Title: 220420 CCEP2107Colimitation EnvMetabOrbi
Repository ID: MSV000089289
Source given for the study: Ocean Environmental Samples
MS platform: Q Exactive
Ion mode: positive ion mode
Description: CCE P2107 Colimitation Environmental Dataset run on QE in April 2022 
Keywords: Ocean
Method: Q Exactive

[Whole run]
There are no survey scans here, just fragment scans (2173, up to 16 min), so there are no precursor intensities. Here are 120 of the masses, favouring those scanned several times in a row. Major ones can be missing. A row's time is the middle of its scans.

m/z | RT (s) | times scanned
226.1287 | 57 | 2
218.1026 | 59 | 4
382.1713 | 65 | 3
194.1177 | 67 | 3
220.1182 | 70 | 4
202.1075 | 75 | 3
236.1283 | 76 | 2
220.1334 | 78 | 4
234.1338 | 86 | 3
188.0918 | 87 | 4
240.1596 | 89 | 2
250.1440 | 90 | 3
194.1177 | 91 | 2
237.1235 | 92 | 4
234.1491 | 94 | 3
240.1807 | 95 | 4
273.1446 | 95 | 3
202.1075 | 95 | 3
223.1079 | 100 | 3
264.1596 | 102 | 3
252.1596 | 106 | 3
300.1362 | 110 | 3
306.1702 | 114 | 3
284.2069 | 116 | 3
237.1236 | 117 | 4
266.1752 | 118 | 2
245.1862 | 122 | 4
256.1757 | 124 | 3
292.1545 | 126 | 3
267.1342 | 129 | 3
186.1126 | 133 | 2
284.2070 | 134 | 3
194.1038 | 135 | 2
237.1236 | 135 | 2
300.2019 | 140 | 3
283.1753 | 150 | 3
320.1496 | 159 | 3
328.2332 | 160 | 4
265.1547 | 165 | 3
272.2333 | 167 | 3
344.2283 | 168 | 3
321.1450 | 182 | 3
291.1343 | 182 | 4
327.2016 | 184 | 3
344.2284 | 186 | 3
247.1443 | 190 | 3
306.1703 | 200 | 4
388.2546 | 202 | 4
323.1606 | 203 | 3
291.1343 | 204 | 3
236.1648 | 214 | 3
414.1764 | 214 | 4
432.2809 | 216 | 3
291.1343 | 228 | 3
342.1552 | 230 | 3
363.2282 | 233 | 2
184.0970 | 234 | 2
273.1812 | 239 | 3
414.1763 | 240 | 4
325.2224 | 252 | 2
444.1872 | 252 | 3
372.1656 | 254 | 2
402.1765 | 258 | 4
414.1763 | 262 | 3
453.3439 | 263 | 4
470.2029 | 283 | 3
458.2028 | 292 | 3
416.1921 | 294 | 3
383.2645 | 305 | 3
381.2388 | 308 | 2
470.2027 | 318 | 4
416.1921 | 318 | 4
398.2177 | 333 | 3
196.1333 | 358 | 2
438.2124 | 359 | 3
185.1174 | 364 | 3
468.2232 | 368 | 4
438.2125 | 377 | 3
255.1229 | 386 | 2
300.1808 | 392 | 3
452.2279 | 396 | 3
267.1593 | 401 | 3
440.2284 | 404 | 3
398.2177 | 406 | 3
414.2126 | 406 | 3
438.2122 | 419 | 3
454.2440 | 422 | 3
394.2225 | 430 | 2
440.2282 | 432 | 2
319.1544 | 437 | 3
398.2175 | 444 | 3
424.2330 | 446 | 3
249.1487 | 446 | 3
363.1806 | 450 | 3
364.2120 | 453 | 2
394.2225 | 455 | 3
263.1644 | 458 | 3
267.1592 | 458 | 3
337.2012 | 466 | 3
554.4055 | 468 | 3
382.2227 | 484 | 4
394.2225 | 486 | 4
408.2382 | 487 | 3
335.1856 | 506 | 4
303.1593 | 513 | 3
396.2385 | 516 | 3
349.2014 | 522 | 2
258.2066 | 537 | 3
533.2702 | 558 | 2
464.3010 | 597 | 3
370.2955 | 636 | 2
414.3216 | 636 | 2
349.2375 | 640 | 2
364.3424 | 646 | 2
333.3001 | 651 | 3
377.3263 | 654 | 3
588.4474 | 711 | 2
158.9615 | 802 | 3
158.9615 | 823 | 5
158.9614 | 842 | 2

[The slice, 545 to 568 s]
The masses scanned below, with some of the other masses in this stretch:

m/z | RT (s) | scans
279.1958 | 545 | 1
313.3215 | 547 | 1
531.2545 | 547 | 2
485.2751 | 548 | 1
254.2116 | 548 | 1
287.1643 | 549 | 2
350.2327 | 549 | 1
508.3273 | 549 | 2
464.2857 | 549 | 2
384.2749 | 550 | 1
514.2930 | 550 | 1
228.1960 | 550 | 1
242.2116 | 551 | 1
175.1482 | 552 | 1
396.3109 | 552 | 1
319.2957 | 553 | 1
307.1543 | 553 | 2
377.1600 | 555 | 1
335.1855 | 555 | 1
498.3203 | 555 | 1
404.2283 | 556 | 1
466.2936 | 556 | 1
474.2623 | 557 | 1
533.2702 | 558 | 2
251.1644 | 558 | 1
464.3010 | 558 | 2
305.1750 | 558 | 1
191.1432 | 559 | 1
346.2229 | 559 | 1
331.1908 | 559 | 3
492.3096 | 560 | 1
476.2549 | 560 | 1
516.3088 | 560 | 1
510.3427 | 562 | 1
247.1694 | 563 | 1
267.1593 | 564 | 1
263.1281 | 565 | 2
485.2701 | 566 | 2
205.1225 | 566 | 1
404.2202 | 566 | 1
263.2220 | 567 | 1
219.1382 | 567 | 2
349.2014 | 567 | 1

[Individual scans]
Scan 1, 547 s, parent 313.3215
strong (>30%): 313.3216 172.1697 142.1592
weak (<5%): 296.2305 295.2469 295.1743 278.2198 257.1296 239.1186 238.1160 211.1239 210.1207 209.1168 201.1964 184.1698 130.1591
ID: Likely formula C19H40N2O ([M+H]+, ion C19H41N2O+). (p = 0.99).
Peak formulas, by exact mass:
- 313.3216 C19H41N2O+ precursor
- 172.1697 C10H22NO+
- 142.1592 C9H20N+
Structure candidates for C19H40N2O [M+H]+, most likely first:
- CCCCCCCCNCCC(=O)NCCCCCCCC (in silico): 10%
- something else: 90%

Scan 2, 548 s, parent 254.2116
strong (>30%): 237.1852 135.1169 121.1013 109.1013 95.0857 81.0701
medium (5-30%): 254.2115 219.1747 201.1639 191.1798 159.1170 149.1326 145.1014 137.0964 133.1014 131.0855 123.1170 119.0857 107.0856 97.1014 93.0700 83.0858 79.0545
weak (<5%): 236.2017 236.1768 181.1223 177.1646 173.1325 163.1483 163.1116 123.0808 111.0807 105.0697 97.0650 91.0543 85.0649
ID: Ion formula C15H28NO2+; adduct and structure open. (p = 0.97).
Peak formulas, by exact mass:
- 254.2115 C15H28NO2+ precursor
- 237.1852 C15H25O2+ (loss of NH3)
- 219.1747 C15H23O+ (loss of H2O + NH3)
- 201.1639 C15H21+ (loss of 2 H2O + NH3)
- 191.1798 C14H23+ (loss of CH5NO2)
- 173.1325 C13H17+
- 159.1170 C12H15+
- 149.1326 C11H17+
- 137.0964 C9H13O+
- 135.1169 C10H15+
- 133.1014 C10H13+
- 131.0855 C10H11+
- 123.1170 C9H15+
- 123.0808 C8H11O+
- 121.1013 C9H13+
- 119.0857 C9H11+
- 109.1013 C8H13+
- 107.0856 C8H11+
- 97.1014 C7H13+
- 95.0857 C7H11+
- 93.0700 C7H9+
- 91.0543 C7H7+
- 83.0858 C6H11+
- 81.0701 C6H9+
- 79.0545 C6H7+

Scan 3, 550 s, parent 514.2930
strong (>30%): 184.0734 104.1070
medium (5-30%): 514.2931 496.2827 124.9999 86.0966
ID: LPC 18:5, C26H44NO7P, [M+H]+; lysophosphatidylcholine by its class-specific fragments.
Peak formulas, by exact mass:
- 514.2931 C26H45NO7P+ precursor
- 496.2827 C26H43NO6P+ (loss of H2O)
- 184.0734 C5H15NO4P+
- 124.9999 C2H6O4P+
- 104.1070 C5H14NO+
- 86.0966 C5H12N+

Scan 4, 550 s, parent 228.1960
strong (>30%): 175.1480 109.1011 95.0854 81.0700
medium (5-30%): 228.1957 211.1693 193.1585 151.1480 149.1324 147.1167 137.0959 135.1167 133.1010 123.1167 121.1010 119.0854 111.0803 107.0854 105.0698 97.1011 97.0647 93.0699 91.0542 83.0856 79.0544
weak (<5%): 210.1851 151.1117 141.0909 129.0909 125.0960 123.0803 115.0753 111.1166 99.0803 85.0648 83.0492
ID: Ion formula C13H26NO2+; adduct and structure open. (p = 1.00).
Peak formulas, by exact mass:
- 228.1957 C13H26NO2+ precursor
- 211.1693 C13H23O2+ (loss of NH3)
- 193.1585 C13H21O+ (loss of H2O + NH3)
- 175.1480 C13H19+ (loss of 2 H2O + NH3)
- 151.1480 C11H19+ (loss of C2H7NO2)
- 149.1324 C11H17+
- 147.1167 C11H15+
- 135.1167 C10H15+
- 133.1010 C10H13+
- 123.1167 C9H15+
- 123.0803 C8H11O+
- 121.1010 C9H13+
- 119.0854 C9H11+
- 111.1166 C8H15+
- 111.0803 C7H11O+
- 109.1011 C8H13+
- 107.0854 C8H11+
- 105.0698 C8H9+
- 97.1011 C7H13+
- 97.0647 C6H9O+
- 95.0854 C7H11+
- 93.0699 C7H9+
- 91.0542 C7H7+
- 85.0648 C5H9O+
- 83.0856 C6H11+
- 81.0700 C6H9+
- 79.0544 C6H7+

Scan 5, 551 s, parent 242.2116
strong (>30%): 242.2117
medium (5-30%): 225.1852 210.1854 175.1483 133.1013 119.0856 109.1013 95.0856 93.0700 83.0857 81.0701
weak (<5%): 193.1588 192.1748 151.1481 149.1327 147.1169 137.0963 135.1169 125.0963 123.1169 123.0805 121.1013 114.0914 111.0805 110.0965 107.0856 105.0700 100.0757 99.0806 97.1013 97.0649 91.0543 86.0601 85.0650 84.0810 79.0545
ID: Ion formula C14H28NO2+; adduct and structure open. (p = 1.00).
Peak formulas, by exact mass:
- 242.2117 C14H28NO2+ precursor
- 225.1852 C14H25O2+ (loss of NH3)
- 210.1854 C13H24NO+ (loss of CH4O)
- 193.1588 C13H21O+
- 192.1748 C13H22N+
- 175.1483 C13H19+
- 149.1327 C11H17+
- 147.1169 C11H15+
- 133.1013 C10H13+
- 123.1169 C9H15+
- 121.1013 C9H13+
- 119.0856 C9H11+
- 114.0914 C6H12NO+
- 111.0805 C7H11O+
- 109.1013 C8H13+
- 107.0856 C8H11+
- 105.0700 C8H9+
- 100.0757 C5H10NO+
- 97.1013 C7H13+
- 97.0649 C6H9O+
- 95.0856 C7H11+
- 93.0700 C7H9+
- 91.0543 C7H7+
- 83.0857 C6H11+
- 81.0701 C6H9+
- 79.0545 C6H7+

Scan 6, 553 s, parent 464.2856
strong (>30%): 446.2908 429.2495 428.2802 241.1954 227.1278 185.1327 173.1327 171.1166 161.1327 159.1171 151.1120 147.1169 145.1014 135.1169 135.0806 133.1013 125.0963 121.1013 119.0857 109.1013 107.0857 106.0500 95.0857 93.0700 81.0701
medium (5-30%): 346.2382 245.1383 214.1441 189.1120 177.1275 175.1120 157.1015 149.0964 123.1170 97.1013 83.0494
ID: Tentative composition C22H42NO9+. (p = 0.56).
Peak formulas, by exact mass:
- 429.2495 C22H37O8+ (loss of H2O + NH3)
- 346.2382 C21H32NO3+
- 245.1383 C12H21O5+
- 241.1954 C18H25+
- 227.1278 C12H19O4+
- 214.1441 C11H20NO3+
- 189.1120 C9H17O4+
- 185.1327 C14H17+
- 177.1275 C12H17O+
- 175.1120 C12H15O+
- 173.1327 C13H17+
- 171.1166 C13H15+
- 161.1327 C12H17+
- 159.1171 C12H15+
- 157.1015 C12H13+
- 151.1120 C10H15O+
- 149.0964 C10H13O+
- 147.1169 C11H15+
- 145.1014 C11H13+
- 135.1169 C10H15+
- 135.0806 C9H11O+
- 133.1013 C10H13+
- 125.0963 C8H13O+
- 123.1170 C9H15+
- 121.1013 C9H13+
- 119.0857 C9H11+
- 109.1013 C8H13+
- 107.0857 C8H11+
- 97.1013 C7H13+
- 95.0857 C7H11+
- 93.0700 C7H9+
- 83.0494 C5H7O+
- 81.0701 C6H9+

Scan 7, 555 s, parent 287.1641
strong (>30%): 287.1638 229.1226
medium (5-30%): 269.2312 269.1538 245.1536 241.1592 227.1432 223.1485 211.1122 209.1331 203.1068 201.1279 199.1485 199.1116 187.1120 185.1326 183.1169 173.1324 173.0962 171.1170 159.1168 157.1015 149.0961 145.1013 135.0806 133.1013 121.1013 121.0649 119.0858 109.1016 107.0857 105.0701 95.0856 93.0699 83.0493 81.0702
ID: Ion formula C18H23O3+; adduct and structure open. (p = 1.00).
Peak formulas, by exact mass:
- 287.1638 C18H23O3+ precursor
- 269.1538 C18H21O2+ (loss of H2O)
- 245.1536 C16H21O2+ (loss of C2H2O)
- 241.1592 C17H21O+ (loss of CH2O2)
- 229.1226 C15H17O2+ (loss of C3H6O)
- 227.1432 C16H19O+ (loss of C2H4O2)
- 223.1485 C17H19+ (loss of CH2O2 + H2O)
- 211.1122 C15H15O+ (loss of C3H8O2)
- 209.1331 C16H17+ (loss of C2H6O3)
- 203.1068 C13H15O2+ (loss of C5H8O)
- 201.1279 C14H17O+ (loss of C4H6O2)
- 199.1485 C15H19+ (loss of C3H4O3)
- 199.1116 C14H15O+ (loss of C4H8O2)
- 187.1120 C13H15O+
- 185.1326 C14H17+
- 183.1169 C14H15+
- 173.1324 C13H17+
- 173.0962 C12H13O+
- 171.1170 C13H15+
- 159.1168 C12H15+
- 157.1015 C12H13+
- 149.0961 C10H13O+
- 145.1013 C11H13+
- 135.0806 C9H11O+
- 133.1013 C10H13+
- 121.1013 C9H13+
- 121.0649 C8H9O+
- 119.0858 C9H11+
- 109.1016 C8H13+
- 107.0857 C8H11+
- 105.0701 C8H9+
- 95.0856 C7H11+
- 93.0699 C7H9+
- 83.0493 C5H7O+
- 81.0702 C6H9+

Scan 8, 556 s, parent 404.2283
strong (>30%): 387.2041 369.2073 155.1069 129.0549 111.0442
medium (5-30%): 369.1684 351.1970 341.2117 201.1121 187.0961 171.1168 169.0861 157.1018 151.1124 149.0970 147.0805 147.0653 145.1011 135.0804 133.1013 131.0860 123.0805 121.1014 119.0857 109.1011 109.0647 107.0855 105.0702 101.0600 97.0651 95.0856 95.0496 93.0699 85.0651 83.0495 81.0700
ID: Likely formula C19H30O8 ([M+NH4]+, ion C19H34NO8+). (p = 0.94).
Peak formulas, by exact mass:
- 201.1121 C10H17O4+
- 187.0961 C9H15O4+
- 171.1168 C13H15+
- 169.0861 C9H13O3+
- 157.1018 C12H13+
- 155.1069 C9H15O2+
- 151.1124 C10H15O+
- 149.0970 C10H13O+
- 147.0805 C10H11O+
- 147.0653 C6H11O4+
- 145.1011 C11H13+
- 135.0804 C9H11O+
- 133.1013 C10H13+
- 131.0860 C10H11+
- 129.0549 C6H9O3+
- 123.0805 C8H11O+
- 121.1014 C9H13+
- 119.0857 C9H11+
- 111.0442 C6H7O2+
- 109.1011 C8H13+
- 109.0647 C7H9O+
- 107.0855 C8H11+
- 105.0702 C8H9+
- 101.0600 C5H9O2+
- 97.0651 C6H9O+
- 95.0856 C7H11+
- 95.0496 C6H7O+
- 93.0699 C7H9+
- 85.0651 C5H9O+
- 83.0495 C5H7O+
- 81.0700 C6H9+

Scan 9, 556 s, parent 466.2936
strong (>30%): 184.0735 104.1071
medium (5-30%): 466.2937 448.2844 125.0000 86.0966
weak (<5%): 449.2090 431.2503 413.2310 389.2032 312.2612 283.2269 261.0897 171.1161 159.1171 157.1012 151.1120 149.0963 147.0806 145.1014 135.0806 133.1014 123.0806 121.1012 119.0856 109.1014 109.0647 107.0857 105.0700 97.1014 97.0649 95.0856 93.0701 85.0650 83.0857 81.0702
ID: Level 3: LPC 14:1 | C22H44NO7P | [M+H]+.
Peak formulas, by exact mass:
- 466.2937 C22H45NO7P+ precursor
- 184.0735 C5H15NO4P+
- 125.0000 C2H6O4P+
- 104.1071 C5H14NO+
- 86.0966 C5H12N+

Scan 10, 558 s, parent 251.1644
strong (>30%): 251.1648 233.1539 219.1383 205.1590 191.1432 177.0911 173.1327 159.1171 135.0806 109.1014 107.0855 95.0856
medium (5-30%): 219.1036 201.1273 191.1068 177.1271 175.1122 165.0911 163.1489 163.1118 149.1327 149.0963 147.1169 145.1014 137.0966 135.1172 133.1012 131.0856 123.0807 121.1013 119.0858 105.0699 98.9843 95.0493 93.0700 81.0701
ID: Likely formula C15H22O3 ([M+H]+, ion C15H23O3+). (p = 0.87).
Peak formulas, by exact mass:
- 251.1648 C15H23O3+ precursor
- 233.1539 C15H21O2+ (loss of H2O)
- 219.1383 C14H19O2+ (loss of CH4O)
- 205.1590 C14H21O+ (loss of CH2O2)
- 201.1273 C14H17O+
- 191.1432 C13H19O+ (loss of C2H4O2)
- 191.1068 C12H15O2+ (loss of C3H8O)
- 177.1271 C12H17O+ (loss of C3H6O2)
- 177.0911 C11H13O2+ (loss of C4H10O)
- 175.1122 C12H15O+ (loss of C3H8O2)
- 173.1327 C13H17+ (loss of C2H6O3)
- 165.0911 C10H13O2+ (loss of C5H10O)
- 163.1489 C12H19+ (loss of C3H4O3)
- 163.1118 C11H15O+ (loss of C4H8O2)
- 159.1171 C12H15+ (loss of C3H8O3)
- 149.1327 C11H17+
- 149.0963 C10H13O+
- 147.1169 C11H15+
- 145.1014 C11H13+
- 137.0966 C9H13O+
- 135.1172 C10H15+
- 135.0806 C9H11O+
- 133.1012 C10H13+
- 131.0856 C10H11+
- 123.0807 C8H11O+
- 121.1013 C9H13+
- 119.0858 C9H11+
- 109.1014 C8H13+
- 107.0855 C8H11+
- 105.0699 C8H9+
- 95.0856 C7H11+
- 95.0493 C6H7O+
- 93.0700 C7H9+
- 81.0701 C6H9+

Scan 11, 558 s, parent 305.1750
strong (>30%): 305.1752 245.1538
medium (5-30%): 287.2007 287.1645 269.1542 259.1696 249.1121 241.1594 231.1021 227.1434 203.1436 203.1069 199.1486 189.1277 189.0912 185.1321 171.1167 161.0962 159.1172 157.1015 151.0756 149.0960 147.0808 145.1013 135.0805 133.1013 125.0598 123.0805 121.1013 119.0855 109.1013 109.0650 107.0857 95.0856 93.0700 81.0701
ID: Ion formula C18H25O4+; adduct and structure open. (p = 1.00).
Peak formulas, by exact mass:
- 305.1752 C18H25O4+ precursor
- 287.1645 C18H23O3+ (loss of H2O)
- 269.1542 C18H21O2+ (loss of 2 H2O)
- 259.1696 C17H23O2+ (loss of CH2O2)
- 249.1121 C14H17O4+ (loss of C4H8)
- 245.1538 C16H21O2+ (loss of C2H4O2)
- 241.1594 C17H21O+ (loss of CH2O2 + H2O)
- 231.1021 C14H15O3+ (loss of C4H10O)
- 227.1434 C16H19O+ (loss of C2H6O3)
- 203.1436 C14H19O+
- 203.1069 C13H15O2+
- 199.1486 C15H19+
- 189.1277 C13H17O+
- 189.0912 C12H13O2+
- 185.1321 C14H17+
- 171.1167 C13H15+
- 161.0962 C11H13O+
- 159.1172 C12H15+
- 157.1015 C12H13+
- 151.0756 C9H11O2+
- 149.0960 C10H13O+
- 147.0808 C10H11O+
- 145.1013 C11H13+
- 135.0805 C9H11O+
- 133.1013 C10H13+
- 125.0598 C7H9O2+
- 123.0805 C8H11O+
- 121.1013 C9H13+
- 119.0855 C9H11+
- 109.1013 C8H13+
- 109.0650 C7H9O+
- 107.0857 C8H11+
- 95.0856 C7H11+
- 93.0700 C7H9+
- 81.0701 C6H9+

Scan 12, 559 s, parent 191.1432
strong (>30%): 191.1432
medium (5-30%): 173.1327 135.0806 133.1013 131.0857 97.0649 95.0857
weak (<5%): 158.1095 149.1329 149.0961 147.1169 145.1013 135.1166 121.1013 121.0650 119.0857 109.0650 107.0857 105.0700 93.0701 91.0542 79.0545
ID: Ion formula C13H19O+; adduct and structure open. (p = 1.00).
Peak formulas, by exact mass:
- 191.1432 C13H19O+ precursor
- 173.1327 C13H17+ (loss of H2O)
- 149.1329 C11H17+ (loss of C2H2O)
- 149.0961 C10H13O+ (loss of C3H6)
- 147.1169 C11H15+ (loss of C2H4O)
- 145.1013 C11H13+ (loss of C2H6O)
- 135.0806 C9H11O+ (loss of C4H8)
- 133.1013 C10H13+ (loss of C3H6O)
- 131.0857 C10H11+ (loss of C3H8O)
- 121.1013 C9H13+ (loss of C4H6O)
- 121.0650 C8H9O+ (loss of C5H10)
- 119.0857 C9H11+ (loss of C4H8O)
- 109.0650 C7H9O+ (loss of C6H10)
- 107.0857 C8H11+ (loss of C5H8O)
- 105.0700 C8H9+ (loss of C5H10O)
- 97.0649 C6H9O+ (loss of C7H10)
- 95.0857 C7H11+ (loss of C6H8O)

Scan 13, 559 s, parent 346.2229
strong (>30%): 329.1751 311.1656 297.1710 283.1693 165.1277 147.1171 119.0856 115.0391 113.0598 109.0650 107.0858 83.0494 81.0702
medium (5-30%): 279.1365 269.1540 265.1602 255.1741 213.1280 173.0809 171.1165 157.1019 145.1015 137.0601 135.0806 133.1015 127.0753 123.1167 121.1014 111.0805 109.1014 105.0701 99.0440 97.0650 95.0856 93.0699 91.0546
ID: Tentative composition C17H32NO6+. This spectrum alone may not be enough to confirm it. (p = 0.68).
Peak formulas, by exact mass:
- 213.1280 C15H17O+
- 173.0809 C8H13O4+
- 171.1165 C13H15+
- 165.1277 C11H17O+
- 157.1019 C12H13+
- 147.1171 C11H15+
- 145.1015 C11H13+
- 137.0601 C8H9O2+
- 135.0806 C9H11O+
- 133.1015 C10H13+
- 127.0753 C7H11O2+
- 123.1167 C9H15+
- 121.1014 C9H13+
- 119.0856 C9H11+
- 115.0391 C5H7O3+
- 113.0598 C6H9O2+
- 111.0805 C7H11O+
- 109.1014 C8H13+
- 109.0650 C7H9O+
- 107.0858 C8H11+
- 105.0701 C8H9+
- 99.0440 C5H7O2+
- 97.0650 C6H9O+
- 95.0856 C7H11+
- 93.0699 C7H9+
- 91.0546 C7H7+
- 83.0494 C5H7O+
- 81.0702 C6H9+

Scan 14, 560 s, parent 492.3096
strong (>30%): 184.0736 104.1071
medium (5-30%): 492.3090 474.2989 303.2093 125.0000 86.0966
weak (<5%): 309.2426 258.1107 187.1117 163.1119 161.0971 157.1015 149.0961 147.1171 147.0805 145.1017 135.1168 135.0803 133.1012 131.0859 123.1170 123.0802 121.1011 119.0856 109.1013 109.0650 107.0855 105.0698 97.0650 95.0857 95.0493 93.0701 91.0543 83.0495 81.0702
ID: lysophosphatidylcholine; LPC 16:2; C24H46NO7P; [M+H]+.
Peak formulas, by exact mass:
- 492.3090 C24H47NO7P+ precursor
- 474.2989 C24H45NO6P+ (loss of H2O)
- 303.2093 C16H32O3P+
- 184.0736 C5H15NO4P+
- 125.0000 C2H6O4P+
- 104.1071 C5H14NO+
- 86.0966 C5H12N+

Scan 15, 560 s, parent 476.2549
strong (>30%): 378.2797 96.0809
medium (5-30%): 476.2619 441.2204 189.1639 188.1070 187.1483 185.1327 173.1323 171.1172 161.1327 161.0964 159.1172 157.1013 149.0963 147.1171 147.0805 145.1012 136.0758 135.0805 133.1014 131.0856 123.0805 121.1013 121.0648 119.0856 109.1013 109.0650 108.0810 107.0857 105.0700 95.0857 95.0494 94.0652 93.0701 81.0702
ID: Small ions: 173.1323 C13H17+, 171.1172 C13H15+, 161.1327 C12H17+, 159.1172 C12H15+, 157.1013 C12H13+, 149.0963 C10H13O+, 147.1171 C11H15+, 145.1012 C11H13+, 136.0758 C8H10NO+, 135.0805 C9H11O+, 133.1014 C10H13+, 131.0856 C10H11+, 123.0805 C8H11O+, 121.1013 C9H13+, 121.0648 C8H9O+, 119.0856 C9H11+, 109.1013 C8H13+, 109.0650 C7H9O+, 108.0810 C7H10N+, 107.0857 C8H11+, 105.0700 C8H9+, 96.0809 C6H10N+, 95.0857 C7H11+, 95.0494 C6H7O+, 94.0652 C6H8N+, 93.0701 C7H9+, 81.0702 C6H9+. Possible markers: 136.0758 (tyrosine immonium). No confident formula. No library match.

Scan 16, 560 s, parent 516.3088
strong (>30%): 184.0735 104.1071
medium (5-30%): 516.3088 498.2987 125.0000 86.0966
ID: Level 3: LPC 18:4 | C26H46NO7P | [M+H]+. The chain is known only by its carbons and double bonds.
Peak formulas, by exact mass:
- 516.3088 C26H47NO7P+ precursor
- 498.2987 C26H45NO6P+ (loss of H2O)
- 184.0735 C5H15NO4P+
- 125.0000 C2H6O4P+
- 104.1071 C5H14NO+
- 86.0966 C5H12N+

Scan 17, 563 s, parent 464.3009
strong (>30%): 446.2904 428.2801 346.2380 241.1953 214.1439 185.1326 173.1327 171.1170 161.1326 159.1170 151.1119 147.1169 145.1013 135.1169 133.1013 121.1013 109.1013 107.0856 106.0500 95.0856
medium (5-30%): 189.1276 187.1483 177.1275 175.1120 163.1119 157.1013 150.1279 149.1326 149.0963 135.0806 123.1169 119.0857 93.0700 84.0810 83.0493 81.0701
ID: Ion formula C26H42NO6+; adduct and structure open. (p = 1.00).
Peak formulas, by exact mass:
- 446.2904 C26H40NO5+ (loss of H2O)
- 428.2801 C26H38NO4+ (loss of 2 H2O)
- 346.2380 C21H32NO3+
- 241.1953 C18H25+
- 214.1439 C11H20NO3+
- 189.1276 C13H17O+
- 187.1483 C14H19+
- 185.1326 C14H17+
- 177.1275 C12H17O+
- 175.1120 C12H15O+
- 173.1327 C13H17+
- 171.1170 C13H15+
- 163.1119 C11H15O+
- 161.1326 C12H17+
- 159.1170 C12H15+
- 157.1013 C12H13+
- 151.1119 C10H15O+
- 150.1279 C10H16N+
- 149.1326 C11H17+
- 149.0963 C10H13O+
- 147.1169 C11H15+
- 145.1013 C11H13+
- 135.1169 C10H15+
- 135.0806 C9H11O+
- 133.1013 C10H13+
- 123.1169 C9H15+
- 121.1013 C9H13+
- 119.0857 C9H11+
- 109.1013 C8H13+
- 107.0856 C8H11+
- 106.0500 C3H8NO3+
- 95.0856 C7H11+
- 93.0700 C7H9+
- 84.0810 C5H10N+
- 83.0493 C5H7O+
- 81.0701 C6H9+

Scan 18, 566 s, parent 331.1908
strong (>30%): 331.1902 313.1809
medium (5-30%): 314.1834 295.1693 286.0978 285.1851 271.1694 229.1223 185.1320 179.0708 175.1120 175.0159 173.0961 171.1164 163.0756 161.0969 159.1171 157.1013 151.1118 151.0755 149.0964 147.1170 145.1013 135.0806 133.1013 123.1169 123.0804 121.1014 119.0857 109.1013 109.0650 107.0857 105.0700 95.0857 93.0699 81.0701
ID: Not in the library, but it fragments like 3,8,12,16-tetramethyl-7,18-dioxatricyclo[13.3.0.06,8]octadeca-2,11,15-trien-17-one (CC1=CCCC2(C)OC2CCC(C)=CC2OC(=O)C(C)=C2CC1) offset by +13.9793 = +O -H2. Ion C20H27O4+, neutral C20H26O4. The scaffold is a hypothesis.
Peak formulas, by exact mass:
- 331.1902 C20H27O4+ precursor
- 313.1809 C20H25O3+ (loss of H2O)
- 295.1693 C20H23O2+ (loss of 2 H2O)
- 285.1851 C19H25O2+ (loss of CH2O2)
- 271.1694 C18H23O2+ (loss of C2H4O2)
- 185.1320 C14H17+
- 179.0708 C10H11O3+
- 175.1120 C12H15O+
- 173.0961 C12H13O+
- 171.1164 C13H15+
- 163.0756 C10H11O2+
- 161.0969 C11H13O+
- 159.1171 C12H15+
- 157.1013 C12H13+
- 151.1118 C10H15O+
- 149.0964 C10H13O+
- 147.1170 C11H15+
- 145.1013 C11H13+
- 135.0806 C9H11O+
- 133.1013 C10H13+
- 123.0804 C8H11O+
- 121.1014 C9H13+
- 119.0857 C9H11+
- 109.1013 C8H13+
- 109.0650 C7H9O+
- 107.0857 C8H11+
- 105.0700 C8H9+
- 95.0857 C7H11+
- 93.0699 C7H9+
- 81.0701 C6H9+

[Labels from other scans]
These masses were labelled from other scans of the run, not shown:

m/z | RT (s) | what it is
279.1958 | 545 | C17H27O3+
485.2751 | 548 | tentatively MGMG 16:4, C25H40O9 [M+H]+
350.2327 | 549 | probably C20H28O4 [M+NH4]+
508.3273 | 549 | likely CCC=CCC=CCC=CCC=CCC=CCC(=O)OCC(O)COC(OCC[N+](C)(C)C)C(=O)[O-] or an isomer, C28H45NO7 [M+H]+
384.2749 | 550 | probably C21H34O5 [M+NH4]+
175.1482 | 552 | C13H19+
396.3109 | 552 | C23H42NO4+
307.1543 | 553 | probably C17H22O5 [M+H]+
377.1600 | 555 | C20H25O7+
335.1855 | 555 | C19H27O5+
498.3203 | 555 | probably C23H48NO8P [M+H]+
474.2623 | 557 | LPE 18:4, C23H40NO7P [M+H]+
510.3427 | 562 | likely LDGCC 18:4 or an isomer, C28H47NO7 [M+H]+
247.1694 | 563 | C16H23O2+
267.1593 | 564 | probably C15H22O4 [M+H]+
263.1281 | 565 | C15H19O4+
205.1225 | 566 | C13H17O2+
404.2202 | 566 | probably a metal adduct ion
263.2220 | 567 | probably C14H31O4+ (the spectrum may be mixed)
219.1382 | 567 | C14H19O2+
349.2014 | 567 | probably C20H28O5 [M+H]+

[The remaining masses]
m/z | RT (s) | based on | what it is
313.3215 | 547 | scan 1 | probably C19H40N2O [M+H]+
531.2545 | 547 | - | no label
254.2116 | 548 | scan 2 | C15H28NO2+
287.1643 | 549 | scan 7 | C18H23O3+
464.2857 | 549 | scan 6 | tentatively C22H42NO9+
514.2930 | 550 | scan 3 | LPC 18:5, C26H44NO7P [M+H]+
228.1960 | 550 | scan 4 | C13H26NO2+
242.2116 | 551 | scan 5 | C14H28NO2+
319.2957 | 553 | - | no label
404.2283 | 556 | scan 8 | probably C19H30O8 [M+NH4]+
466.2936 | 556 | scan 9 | LPC 14:1, C22H44NO7P [M+H]+
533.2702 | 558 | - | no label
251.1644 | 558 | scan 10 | probably C15H22O3 [M+H]+
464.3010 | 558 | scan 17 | C26H42NO6+
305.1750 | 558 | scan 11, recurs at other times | C18H25O4+ (perhaps background, or a peak's tail)
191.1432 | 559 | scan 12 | C13H19O+
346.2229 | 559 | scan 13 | tentatively C17H32NO6+
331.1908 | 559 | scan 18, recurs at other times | C20H27O4+ (perhaps background, or a peak's tail)
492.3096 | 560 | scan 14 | LPC 16:2, C24H46NO7P [M+H]+
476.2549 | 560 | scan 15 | no label
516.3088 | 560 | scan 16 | LPC 18:4, C26H46NO7P [M+H]+
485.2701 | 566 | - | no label